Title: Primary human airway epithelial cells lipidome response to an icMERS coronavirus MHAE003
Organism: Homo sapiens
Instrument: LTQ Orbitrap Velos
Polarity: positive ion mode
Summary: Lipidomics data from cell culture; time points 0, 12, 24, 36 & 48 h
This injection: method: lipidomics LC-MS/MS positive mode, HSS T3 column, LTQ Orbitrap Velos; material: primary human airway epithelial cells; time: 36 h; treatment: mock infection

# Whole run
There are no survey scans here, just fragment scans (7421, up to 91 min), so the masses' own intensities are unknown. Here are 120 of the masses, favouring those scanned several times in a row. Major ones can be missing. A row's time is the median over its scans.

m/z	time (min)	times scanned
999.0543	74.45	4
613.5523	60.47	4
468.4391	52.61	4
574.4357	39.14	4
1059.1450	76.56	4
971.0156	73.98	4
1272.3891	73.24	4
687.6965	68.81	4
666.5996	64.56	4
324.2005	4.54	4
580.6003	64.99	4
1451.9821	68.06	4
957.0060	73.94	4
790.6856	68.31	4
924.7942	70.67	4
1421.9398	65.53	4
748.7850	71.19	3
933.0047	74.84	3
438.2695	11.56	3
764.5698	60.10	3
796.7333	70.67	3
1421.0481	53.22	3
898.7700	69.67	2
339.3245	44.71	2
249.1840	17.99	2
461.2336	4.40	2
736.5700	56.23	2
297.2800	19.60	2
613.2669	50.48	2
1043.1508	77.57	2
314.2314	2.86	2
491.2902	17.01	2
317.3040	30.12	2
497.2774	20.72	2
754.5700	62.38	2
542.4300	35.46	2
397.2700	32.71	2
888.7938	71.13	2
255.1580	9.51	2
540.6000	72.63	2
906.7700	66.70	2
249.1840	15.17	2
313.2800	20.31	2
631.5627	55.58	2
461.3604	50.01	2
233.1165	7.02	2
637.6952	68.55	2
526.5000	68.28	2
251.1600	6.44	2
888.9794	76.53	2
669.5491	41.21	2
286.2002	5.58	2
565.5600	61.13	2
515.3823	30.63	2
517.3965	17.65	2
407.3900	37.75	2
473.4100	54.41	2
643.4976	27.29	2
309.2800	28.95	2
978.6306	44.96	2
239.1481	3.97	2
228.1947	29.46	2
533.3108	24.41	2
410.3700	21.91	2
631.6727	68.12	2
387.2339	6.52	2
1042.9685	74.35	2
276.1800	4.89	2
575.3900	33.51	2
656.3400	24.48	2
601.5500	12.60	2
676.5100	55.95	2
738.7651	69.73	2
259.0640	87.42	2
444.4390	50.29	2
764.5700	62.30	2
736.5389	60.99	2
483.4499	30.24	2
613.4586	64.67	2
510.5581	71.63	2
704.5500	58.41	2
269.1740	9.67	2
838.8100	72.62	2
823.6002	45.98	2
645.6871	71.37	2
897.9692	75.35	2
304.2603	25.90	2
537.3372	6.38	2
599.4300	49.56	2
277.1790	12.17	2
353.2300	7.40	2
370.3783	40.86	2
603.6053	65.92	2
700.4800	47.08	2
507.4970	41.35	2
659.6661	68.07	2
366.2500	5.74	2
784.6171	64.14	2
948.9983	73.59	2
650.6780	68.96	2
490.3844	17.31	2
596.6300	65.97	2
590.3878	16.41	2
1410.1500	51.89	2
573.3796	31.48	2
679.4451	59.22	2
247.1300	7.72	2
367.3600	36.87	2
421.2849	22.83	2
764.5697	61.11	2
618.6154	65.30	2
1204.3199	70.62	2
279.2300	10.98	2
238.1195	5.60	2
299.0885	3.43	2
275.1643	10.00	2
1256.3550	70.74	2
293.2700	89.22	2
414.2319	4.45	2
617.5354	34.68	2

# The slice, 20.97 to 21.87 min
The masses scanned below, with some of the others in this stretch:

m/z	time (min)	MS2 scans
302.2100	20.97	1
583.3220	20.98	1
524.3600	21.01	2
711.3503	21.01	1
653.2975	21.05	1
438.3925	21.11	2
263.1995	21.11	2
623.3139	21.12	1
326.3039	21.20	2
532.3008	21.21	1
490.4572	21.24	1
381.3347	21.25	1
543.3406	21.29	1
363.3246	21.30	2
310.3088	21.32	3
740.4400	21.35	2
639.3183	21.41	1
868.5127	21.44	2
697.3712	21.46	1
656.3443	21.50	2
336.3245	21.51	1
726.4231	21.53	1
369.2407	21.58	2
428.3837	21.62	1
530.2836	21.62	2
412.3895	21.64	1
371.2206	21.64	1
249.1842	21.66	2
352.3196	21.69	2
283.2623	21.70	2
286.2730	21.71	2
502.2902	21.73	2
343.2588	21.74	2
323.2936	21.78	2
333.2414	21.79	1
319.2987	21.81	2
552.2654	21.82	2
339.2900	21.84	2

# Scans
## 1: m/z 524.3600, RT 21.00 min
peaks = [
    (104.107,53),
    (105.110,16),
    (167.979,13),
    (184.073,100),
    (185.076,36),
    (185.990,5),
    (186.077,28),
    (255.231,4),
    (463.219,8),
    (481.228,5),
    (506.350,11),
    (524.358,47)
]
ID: Ion formula probably C26H53NO7P+. What was isolated is the M+2 isotope of that ion. Confidence 0.89.

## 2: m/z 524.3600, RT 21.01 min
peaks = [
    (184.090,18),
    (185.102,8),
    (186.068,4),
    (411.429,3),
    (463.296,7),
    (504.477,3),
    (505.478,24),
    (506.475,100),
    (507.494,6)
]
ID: Ion formula probably C26H53NO7P+. What was isolated is the M+2 isotope of that ion.

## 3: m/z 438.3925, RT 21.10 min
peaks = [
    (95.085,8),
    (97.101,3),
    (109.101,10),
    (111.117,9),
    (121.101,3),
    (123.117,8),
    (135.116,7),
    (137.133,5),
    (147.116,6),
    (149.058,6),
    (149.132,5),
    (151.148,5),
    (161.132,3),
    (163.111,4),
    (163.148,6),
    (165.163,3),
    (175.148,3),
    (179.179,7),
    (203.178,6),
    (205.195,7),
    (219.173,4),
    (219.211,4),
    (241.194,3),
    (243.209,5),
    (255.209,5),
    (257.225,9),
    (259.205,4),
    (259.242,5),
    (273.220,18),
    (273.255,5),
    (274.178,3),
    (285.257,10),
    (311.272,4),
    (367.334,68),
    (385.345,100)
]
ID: C27H52NO3+; most likely C27H48O3 as [M+NH4]+. No structure assigned. Confidence 0.80. Class: Steroids and steroid derivatives.
Candidates for C27H48O3 [M+NH4]+, with the chance of each:
- Cholestane-3,5,6-triol, CC(C)CCCC(C)C1CCC2C3CC(O)C4(O)CC(O)CCC4(C)C3CCC12C 7%
- 5beta-Cholestane-3beta,7alpha,25-triol, CC(CCCC(C)(C)O)C1CCC2C3C(O)CC4CC(O)CCC4(C)C3CCC12C 4%
- 5beta-cholestane-3alpha,7alpha,12alpha-triol, CC(C)CCCC(C)C1CCC2C3C(O)CC4CC(O)CCC4(C)C3CC(O)C12C 4%
- not listed 85%
Peak assignments:
- m/z 95.085 C7H11+
- m/z 109.101 C8H13+
- m/z 111.117 C8H15+
- m/z 123.117 C9H15+
- m/z 135.116 C10H15+
- m/z 137.133 C10H17+
- m/z 147.116 C11H15+
- m/z 149.058 C9H9O2+
- m/z 149.132 C11H17+
- m/z 151.148 C11H19+
- m/z 163.111 C11H15O+
- m/z 163.148 C12H19+
- m/z 179.179 C13H23+
- m/z 203.178 C15H23+
- m/z 205.195 C15H25+
- m/z 367.334 C27H43+
- m/z 385.345 C27H45O+ (2 H2O + NH3 lost)

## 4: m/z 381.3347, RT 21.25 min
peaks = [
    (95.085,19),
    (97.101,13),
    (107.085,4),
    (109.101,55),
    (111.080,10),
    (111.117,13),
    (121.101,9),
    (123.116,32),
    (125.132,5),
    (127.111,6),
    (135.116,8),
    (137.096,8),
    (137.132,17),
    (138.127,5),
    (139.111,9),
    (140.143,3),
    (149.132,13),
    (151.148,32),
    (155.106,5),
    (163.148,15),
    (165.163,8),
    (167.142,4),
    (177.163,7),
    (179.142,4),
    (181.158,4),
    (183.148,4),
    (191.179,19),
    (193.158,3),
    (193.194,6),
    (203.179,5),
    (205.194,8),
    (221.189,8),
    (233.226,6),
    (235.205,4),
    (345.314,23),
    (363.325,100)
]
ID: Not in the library, but it fragments like FA 22:1 offset by +42.0106 = +C2H2O. Ion C24H45O3+, neutral C24H44O3. The link is tentative.
Peak assignments:
- m/z 95.085 C7H11+
- m/z 97.101 C7H13+
- m/z 107.085 C8H11+
- m/z 109.101 C8H13+
- m/z 111.080 C7H11O+
- m/z 111.117 C8H15+
- m/z 121.101 C9H13+
- m/z 123.116 C9H15+
- m/z 125.132 C9H17+
- m/z 127.111 C8H15O+
- m/z 135.116 C10H15+
- m/z 137.096 C9H13O+
- m/z 137.132 C10H17+
- m/z 139.111 C9H15O+
- m/z 149.132 C11H17+
- m/z 151.148 C11H19+
- m/z 155.106 C9H15O2+
- m/z 163.148 C12H19+
- m/z 165.163 C12H21+
- m/z 167.142 C11H19O+
- m/z 177.163 C13H21+
- m/z 179.142 C12H19O+
- m/z 191.179 C14H23+
- m/z 193.158 C13H21O+
- m/z 205.194 C15H25+
- m/z 221.189 C15H25O+
- m/z 233.226 C17H29+
- m/z 345.314 C24H41O+ (2 H2O lost)
- m/z 363.325 C24H43O2+ (H2O lost)

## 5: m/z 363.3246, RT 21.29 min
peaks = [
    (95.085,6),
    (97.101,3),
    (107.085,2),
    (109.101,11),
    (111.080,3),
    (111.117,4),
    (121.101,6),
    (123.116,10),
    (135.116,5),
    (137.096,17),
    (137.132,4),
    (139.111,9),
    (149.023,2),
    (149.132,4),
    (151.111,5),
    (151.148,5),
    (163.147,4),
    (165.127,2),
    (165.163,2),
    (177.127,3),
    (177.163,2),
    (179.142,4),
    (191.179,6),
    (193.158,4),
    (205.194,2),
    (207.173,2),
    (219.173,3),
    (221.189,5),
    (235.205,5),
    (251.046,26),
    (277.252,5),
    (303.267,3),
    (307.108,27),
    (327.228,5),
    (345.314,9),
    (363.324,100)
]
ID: Ion formula probably C24H43O2+. Confidence 0.81.
Peak assignments:
- m/z 95.085 C7H11+
- m/z 97.101 C7H13+
- m/z 107.085 C8H11+
- m/z 109.101 C8H13+
- m/z 111.080 C7H11O+
- m/z 111.117 C8H15+
- m/z 121.101 C9H13+
- m/z 123.116 C9H15+
- m/z 135.116 C10H15+
- m/z 137.096 C9H13O+
- m/z 137.132 C10H17+
- m/z 139.111 C9H15O+
- m/z 149.132 C11H17+
- m/z 151.111 C10H15O+
- m/z 151.148 C11H19+
- m/z 163.147 C12H19+
- m/z 165.127 C11H17O+
- m/z 165.163 C12H21+
- m/z 177.127 C12H17O+
- m/z 177.163 C13H21+
- m/z 179.142 C12H19O+
- m/z 191.179 C14H23+
- m/z 193.158 C13H21O+
- m/z 205.194 C15H25+
- m/z 207.173 C14H23O+
- m/z 219.173 C15H23O+
- m/z 221.189 C15H25O+
- m/z 235.205 C16H27O+
- m/z 277.252 C19H33O+ (C5H10O lost)
- m/z 303.267 C21H35O+ (C3H8O lost)
- m/z 345.314 C24H41O+ (H2O lost)
- m/z 363.324 C24H43O2+ (precursor)

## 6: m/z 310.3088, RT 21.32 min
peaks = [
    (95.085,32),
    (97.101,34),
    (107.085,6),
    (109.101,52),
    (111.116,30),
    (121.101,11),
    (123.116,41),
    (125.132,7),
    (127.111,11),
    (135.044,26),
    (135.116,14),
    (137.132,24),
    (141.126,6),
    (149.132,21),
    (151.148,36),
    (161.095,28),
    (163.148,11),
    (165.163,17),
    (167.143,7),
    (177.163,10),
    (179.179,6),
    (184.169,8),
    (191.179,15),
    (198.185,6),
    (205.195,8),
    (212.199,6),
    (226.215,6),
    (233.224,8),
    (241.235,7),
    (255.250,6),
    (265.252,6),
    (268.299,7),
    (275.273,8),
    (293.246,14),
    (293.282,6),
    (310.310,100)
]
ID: Ion formula probably C20H40NO+. Confidence 0.55.
Peak assignments:
- m/z 95.085 C7H11+
- m/z 97.101 C7H13+
- m/z 107.085 C8H11+
- m/z 109.101 C8H13+
- m/z 111.116 C8H15+
- m/z 121.101 C9H13+
- m/z 123.116 C9H15+
- m/z 125.132 C9H17+
- m/z 127.111 C8H15O+
- m/z 135.116 C10H15+
- m/z 137.132 C10H17+
- m/z 141.126 C9H17O+
- m/z 149.132 C11H17+
- m/z 151.148 C11H19+
- m/z 163.148 C12H19+
- m/z 165.163 C12H21+
- m/z 167.143 C11H19O+
- m/z 179.179 C13H23+
- m/z 184.169 C11H22NO+
- m/z 198.185 C12H24NO+
- m/z 212.199 C13H26NO+ (C7H14 lost)
- m/z 226.215 C14H28NO+ (C6H12 lost)
- m/z 233.224 C17H29+
- m/z 265.252 C18H33O+ (C2H7N lost)
- m/z 268.299 C18H38N+ (C2H2O lost)
- m/z 275.273 C20H35+ (H2O + NH3 lost)
- m/z 293.282 C20H37O+ (NH3 lost)
- m/z 310.310 C20H40NO+ (precursor)

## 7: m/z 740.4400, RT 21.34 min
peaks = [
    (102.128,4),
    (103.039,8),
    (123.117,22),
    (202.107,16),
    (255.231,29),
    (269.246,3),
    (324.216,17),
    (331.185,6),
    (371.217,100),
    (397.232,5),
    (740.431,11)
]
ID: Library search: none. No formula scored well. Fragments with one fitting formula: 123.117 C9H15+, 103.039 C4H7O3+.

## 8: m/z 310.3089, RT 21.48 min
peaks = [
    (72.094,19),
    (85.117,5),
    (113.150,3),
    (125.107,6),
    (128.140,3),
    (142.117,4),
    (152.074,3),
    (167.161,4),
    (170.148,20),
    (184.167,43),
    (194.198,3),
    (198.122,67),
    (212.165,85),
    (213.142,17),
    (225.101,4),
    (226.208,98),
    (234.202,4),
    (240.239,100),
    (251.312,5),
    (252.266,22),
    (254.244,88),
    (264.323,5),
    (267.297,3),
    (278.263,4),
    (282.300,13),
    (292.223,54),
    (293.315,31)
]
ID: Ion formula probably C20H40NO+. Some main peaks are unassigned, so the spectrum may be mixed.

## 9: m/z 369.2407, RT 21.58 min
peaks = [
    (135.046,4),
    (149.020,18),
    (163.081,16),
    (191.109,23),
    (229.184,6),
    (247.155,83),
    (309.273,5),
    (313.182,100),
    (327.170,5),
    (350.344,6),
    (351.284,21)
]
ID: The ion is C24H33O3+. This scan alone may not settle the call.

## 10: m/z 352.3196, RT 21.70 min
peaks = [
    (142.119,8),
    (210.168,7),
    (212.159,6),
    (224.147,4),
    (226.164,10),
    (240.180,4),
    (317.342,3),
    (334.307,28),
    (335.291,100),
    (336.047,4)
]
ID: Ion formula probably C22H42NO2+. Confidence 0.84.
Peak assignments:
- m/z 335.291 C22H39O2+ (NH3 lost)

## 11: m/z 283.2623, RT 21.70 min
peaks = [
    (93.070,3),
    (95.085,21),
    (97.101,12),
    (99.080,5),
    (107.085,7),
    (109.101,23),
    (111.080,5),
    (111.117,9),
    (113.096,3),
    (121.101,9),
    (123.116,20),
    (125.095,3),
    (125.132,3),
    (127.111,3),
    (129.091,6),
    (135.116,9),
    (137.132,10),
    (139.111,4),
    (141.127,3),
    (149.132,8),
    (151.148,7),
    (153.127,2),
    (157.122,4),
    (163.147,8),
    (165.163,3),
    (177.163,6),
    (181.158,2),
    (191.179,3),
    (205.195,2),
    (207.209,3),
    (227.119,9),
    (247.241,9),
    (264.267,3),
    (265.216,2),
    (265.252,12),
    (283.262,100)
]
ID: C18H35O2+; most likely C18H34O2 as [M+H]+. No structure assigned. Confidence 0.92.
Peak assignments:
- m/z 93.070 C7H9+
- m/z 95.085 C7H11+
- m/z 97.101 C7H13+
- m/z 99.080 C6H11O+
- m/z 107.085 C8H11+
- m/z 109.101 C8H13+
- m/z 111.080 C7H11O+
- m/z 111.117 C8H15+
- m/z 113.096 C7H13O+
- m/z 121.101 C9H13+
- m/z 123.116 C9H15+
- m/z 125.095 C8H13O+
- m/z 125.132 C9H17+
- m/z 127.111 C8H15O+
- m/z 129.091 C7H13O2+
- m/z 135.116 C10H15+
- m/z 137.132 C10H17+
- m/z 139.111 C9H15O+
- m/z 141.127 C9H17O+
- m/z 149.132 C11H17+
- m/z 151.148 C11H19+
- m/z 153.127 C10H17O+
- m/z 157.122 C9H17O2+
- m/z 165.163 C12H21+
- m/z 181.158 C12H21O+
- m/z 205.195 C15H25+
- m/z 207.209 C15H27+ (C3H8O2 lost)
- m/z 247.241 C18H31+ (2 H2O lost)
- m/z 265.252 C18H33O+ (H2O lost)
- m/z 283.262 C18H35O2+ (precursor)

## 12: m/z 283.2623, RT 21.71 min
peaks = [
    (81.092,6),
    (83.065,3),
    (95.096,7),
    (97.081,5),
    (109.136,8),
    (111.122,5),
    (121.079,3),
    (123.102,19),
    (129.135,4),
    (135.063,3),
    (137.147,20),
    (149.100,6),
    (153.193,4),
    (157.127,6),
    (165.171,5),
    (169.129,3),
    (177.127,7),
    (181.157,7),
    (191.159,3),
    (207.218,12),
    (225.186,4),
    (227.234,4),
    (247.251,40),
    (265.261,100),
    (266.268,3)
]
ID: Ion formula probably C18H35O2+. Some main peaks are unassigned, so the spectrum may be mixed.

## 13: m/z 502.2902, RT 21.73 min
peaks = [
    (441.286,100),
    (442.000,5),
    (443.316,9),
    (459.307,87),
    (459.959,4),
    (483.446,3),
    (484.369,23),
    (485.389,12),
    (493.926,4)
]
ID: The ion is C23H46NNaO7P+. This scan alone may not settle the call. Some main peaks are unassigned, so the spectrum may be mixed.

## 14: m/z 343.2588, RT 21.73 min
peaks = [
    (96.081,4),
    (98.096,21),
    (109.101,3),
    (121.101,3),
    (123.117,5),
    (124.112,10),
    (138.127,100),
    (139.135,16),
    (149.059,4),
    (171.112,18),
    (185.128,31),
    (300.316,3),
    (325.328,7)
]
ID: Ion formula probably C21H36NaO2+. This ion alone may not settle the call.

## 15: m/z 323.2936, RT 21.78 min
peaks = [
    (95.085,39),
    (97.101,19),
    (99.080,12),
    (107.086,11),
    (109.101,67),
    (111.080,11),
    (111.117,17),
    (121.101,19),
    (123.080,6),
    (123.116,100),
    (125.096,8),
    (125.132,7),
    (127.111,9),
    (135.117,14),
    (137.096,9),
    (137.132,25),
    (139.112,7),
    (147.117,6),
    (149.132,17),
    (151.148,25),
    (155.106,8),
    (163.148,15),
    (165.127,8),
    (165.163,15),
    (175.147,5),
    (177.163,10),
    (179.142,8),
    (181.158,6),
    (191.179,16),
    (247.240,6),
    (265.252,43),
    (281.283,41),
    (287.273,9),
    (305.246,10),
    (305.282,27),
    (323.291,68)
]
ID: The ion is C21H39O2+. Confidence 1.00.
Peak assignments:
- m/z 95.085 C7H11+
- m/z 97.101 C7H13+
- m/z 99.080 C6H11O+
- m/z 107.086 C8H11+
- m/z 109.101 C8H13+
- m/z 111.080 C7H11O+
- m/z 111.117 C8H15+
- m/z 121.101 C9H13+
- m/z 123.080 C8H11O+
- m/z 123.116 C9H15+
- m/z 125.096 C8H13O+
- m/z 125.132 C9H17+
- m/z 127.111 C8H15O+
- m/z 135.117 C10H15+
- m/z 137.096 C9H13O+
- m/z 137.132 C10H17+
- m/z 139.112 C9H15O+
- m/z 147.117 C11H15+
- m/z 149.132 C11H17+
- m/z 151.148 C11H19+
- m/z 155.106 C9H15O2+
- m/z 163.148 C12H19+
- m/z 165.127 C11H17O+
- m/z 165.163 C12H21+
- m/z 175.147 C13H19+
- m/z 177.163 C13H21+
- m/z 179.142 C12H19O+
- m/z 181.158 C12H21O+
- m/z 191.179 C14H23+
- m/z 247.240 C18H31+ (C3H8O2 lost)
- m/z 265.252 C18H33O+ (C3H6O lost)
- m/z 281.283 C19H37O+ (C2H2O lost)
- m/z 287.273 C21H35+ (2 H2O lost)
- m/z 305.282 C21H37O+ (H2O lost)
- m/z 323.291 C21H39O2+ (precursor)

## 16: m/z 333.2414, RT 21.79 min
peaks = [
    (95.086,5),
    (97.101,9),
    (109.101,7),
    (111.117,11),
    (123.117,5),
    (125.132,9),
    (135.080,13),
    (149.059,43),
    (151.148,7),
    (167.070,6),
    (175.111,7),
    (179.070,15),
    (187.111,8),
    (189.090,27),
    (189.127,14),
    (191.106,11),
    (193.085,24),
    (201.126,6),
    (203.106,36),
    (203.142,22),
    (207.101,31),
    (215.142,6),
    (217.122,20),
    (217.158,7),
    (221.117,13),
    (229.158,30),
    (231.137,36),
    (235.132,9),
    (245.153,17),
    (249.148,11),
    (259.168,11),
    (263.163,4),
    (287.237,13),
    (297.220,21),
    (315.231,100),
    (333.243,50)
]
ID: The ion is C21H33O3+. Confidence 0.99.
Peak assignments:
- m/z 95.086 C7H11+
- m/z 97.101 C7H13+
- m/z 109.101 C8H13+
- m/z 111.117 C8H15+
- m/z 123.117 C9H15+
- m/z 125.132 C9H17+
- m/z 135.080 C9H11O+
- m/z 149.059 C9H9O2+
- m/z 151.148 C11H19+
- m/z 167.070 C9H11O3+
- m/z 175.111 C12H15O+
- m/z 179.070 C10H11O3+
- m/z 187.111 C13H15O+
- m/z 189.090 C12H13O2+
- m/z 189.127 C13H17O+
- m/z 191.106 C12H15O2+
- m/z 193.085 C11H13O3+
- m/z 201.126 C14H17O+
- m/z 203.106 C13H15O2+
- m/z 203.142 C14H19O+
- m/z 207.101 C12H15O3+
- m/z 215.142 C15H19O+
- m/z 217.122 C14H17O2+
- m/z 217.158 C15H21O+
- m/z 221.117 C13H17O3+
- m/z 229.158 C16H21O+
- m/z 231.137 C15H19O2+
- m/z 235.132 C14H19O3+ (C7H14 lost)
- m/z 245.153 C16H21O2+ (C5H12O lost)
- m/z 249.148 C15H21O3+ (C6H12 lost)
- m/z 259.168 C17H23O2+ (C4H10O lost)
- m/z 263.163 C16H23O3+ (C5H10 lost)
- m/z 287.237 C20H31O+ (CH2O2 lost)
- m/z 297.220 C21H29O+ (2 H2O lost)
- m/z 315.231 C21H31O2+ (H2O lost)
- m/z 333.243 C21H33O3+ (precursor)

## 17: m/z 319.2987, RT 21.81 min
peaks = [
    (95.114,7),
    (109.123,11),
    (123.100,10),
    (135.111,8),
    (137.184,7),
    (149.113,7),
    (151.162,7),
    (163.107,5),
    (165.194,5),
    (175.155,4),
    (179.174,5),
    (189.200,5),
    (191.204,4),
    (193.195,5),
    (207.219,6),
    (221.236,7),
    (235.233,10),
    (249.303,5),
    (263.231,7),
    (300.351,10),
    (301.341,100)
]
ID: The ion is C22H39O+. This scan alone may not settle the call. Some main peaks are unassigned, so the spectrum may be mixed.

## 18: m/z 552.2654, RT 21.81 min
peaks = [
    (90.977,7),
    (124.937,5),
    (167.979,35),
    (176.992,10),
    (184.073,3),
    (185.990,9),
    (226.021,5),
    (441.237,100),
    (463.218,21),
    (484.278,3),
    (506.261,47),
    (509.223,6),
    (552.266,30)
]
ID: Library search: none. Tentative formulas, best first: C25H43KN3O8+, score 0.15. Precursor loses CH2O2 to 506.261.

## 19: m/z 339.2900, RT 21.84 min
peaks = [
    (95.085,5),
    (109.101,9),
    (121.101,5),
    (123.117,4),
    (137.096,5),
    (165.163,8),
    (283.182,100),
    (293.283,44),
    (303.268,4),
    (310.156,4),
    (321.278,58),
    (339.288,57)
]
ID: C21H39O3+; most likely C21H38O3 as [M+H]+. No structure assigned. Confidence 0.74.
Peak assignments:
- m/z 95.085 C7H11+
- m/z 109.101 C8H13+
- m/z 121.101 C9H13+
- m/z 137.096 C9H13O+
- m/z 165.163 C12H21+
- m/z 293.283 C20H37O+ (CH2O2 lost)
- m/z 321.278 C21H37O2+ (H2O lost)
- m/z 339.288 C21H39O3+ (precursor)

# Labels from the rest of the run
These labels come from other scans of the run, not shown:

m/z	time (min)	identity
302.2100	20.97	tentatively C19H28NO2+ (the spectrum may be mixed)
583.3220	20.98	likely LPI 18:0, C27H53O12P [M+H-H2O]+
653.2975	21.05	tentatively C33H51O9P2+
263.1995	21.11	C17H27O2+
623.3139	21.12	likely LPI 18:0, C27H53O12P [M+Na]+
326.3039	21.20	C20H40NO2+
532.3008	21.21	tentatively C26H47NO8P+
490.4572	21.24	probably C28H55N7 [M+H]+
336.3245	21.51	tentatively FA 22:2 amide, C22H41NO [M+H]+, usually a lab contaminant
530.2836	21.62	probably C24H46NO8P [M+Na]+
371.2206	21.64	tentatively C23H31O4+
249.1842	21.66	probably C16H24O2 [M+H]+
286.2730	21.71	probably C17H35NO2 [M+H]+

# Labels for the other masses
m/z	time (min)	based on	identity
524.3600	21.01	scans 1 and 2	perhaps an isotope peak of C26H53NO7P+
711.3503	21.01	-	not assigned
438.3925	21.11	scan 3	probably C27H48O3 [M+NH4]+
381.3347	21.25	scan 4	C24H45O3+
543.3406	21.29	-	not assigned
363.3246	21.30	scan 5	tentatively C24H43O2+
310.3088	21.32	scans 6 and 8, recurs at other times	tentatively C20H40NO+ (perhaps background, or a peak's tail)
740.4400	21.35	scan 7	not assigned
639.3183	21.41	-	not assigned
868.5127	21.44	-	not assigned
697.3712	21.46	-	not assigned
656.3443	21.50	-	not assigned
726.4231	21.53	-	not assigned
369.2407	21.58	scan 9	probably C24H33O3+
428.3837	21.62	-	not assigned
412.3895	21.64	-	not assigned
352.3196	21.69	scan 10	tentatively C22H42NO2+
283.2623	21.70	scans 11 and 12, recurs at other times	probably C18H34O2 [M+H]+ (perhaps background, or a peak's tail)
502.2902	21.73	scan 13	probably C23H46NNaO7P+ (the spectrum may be mixed)
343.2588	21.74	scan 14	tentatively C21H36NaO2+
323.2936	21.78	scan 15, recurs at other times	C21H39O2+ (perhaps background, or a peak's tail)
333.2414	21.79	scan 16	C21H33O3+
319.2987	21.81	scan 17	probably C22H39O+ (the spectrum may be mixed)
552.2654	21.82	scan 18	not assigned
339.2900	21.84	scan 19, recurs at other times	probably C21H38O3 [M+H]+ (perhaps background, or a peak's tail)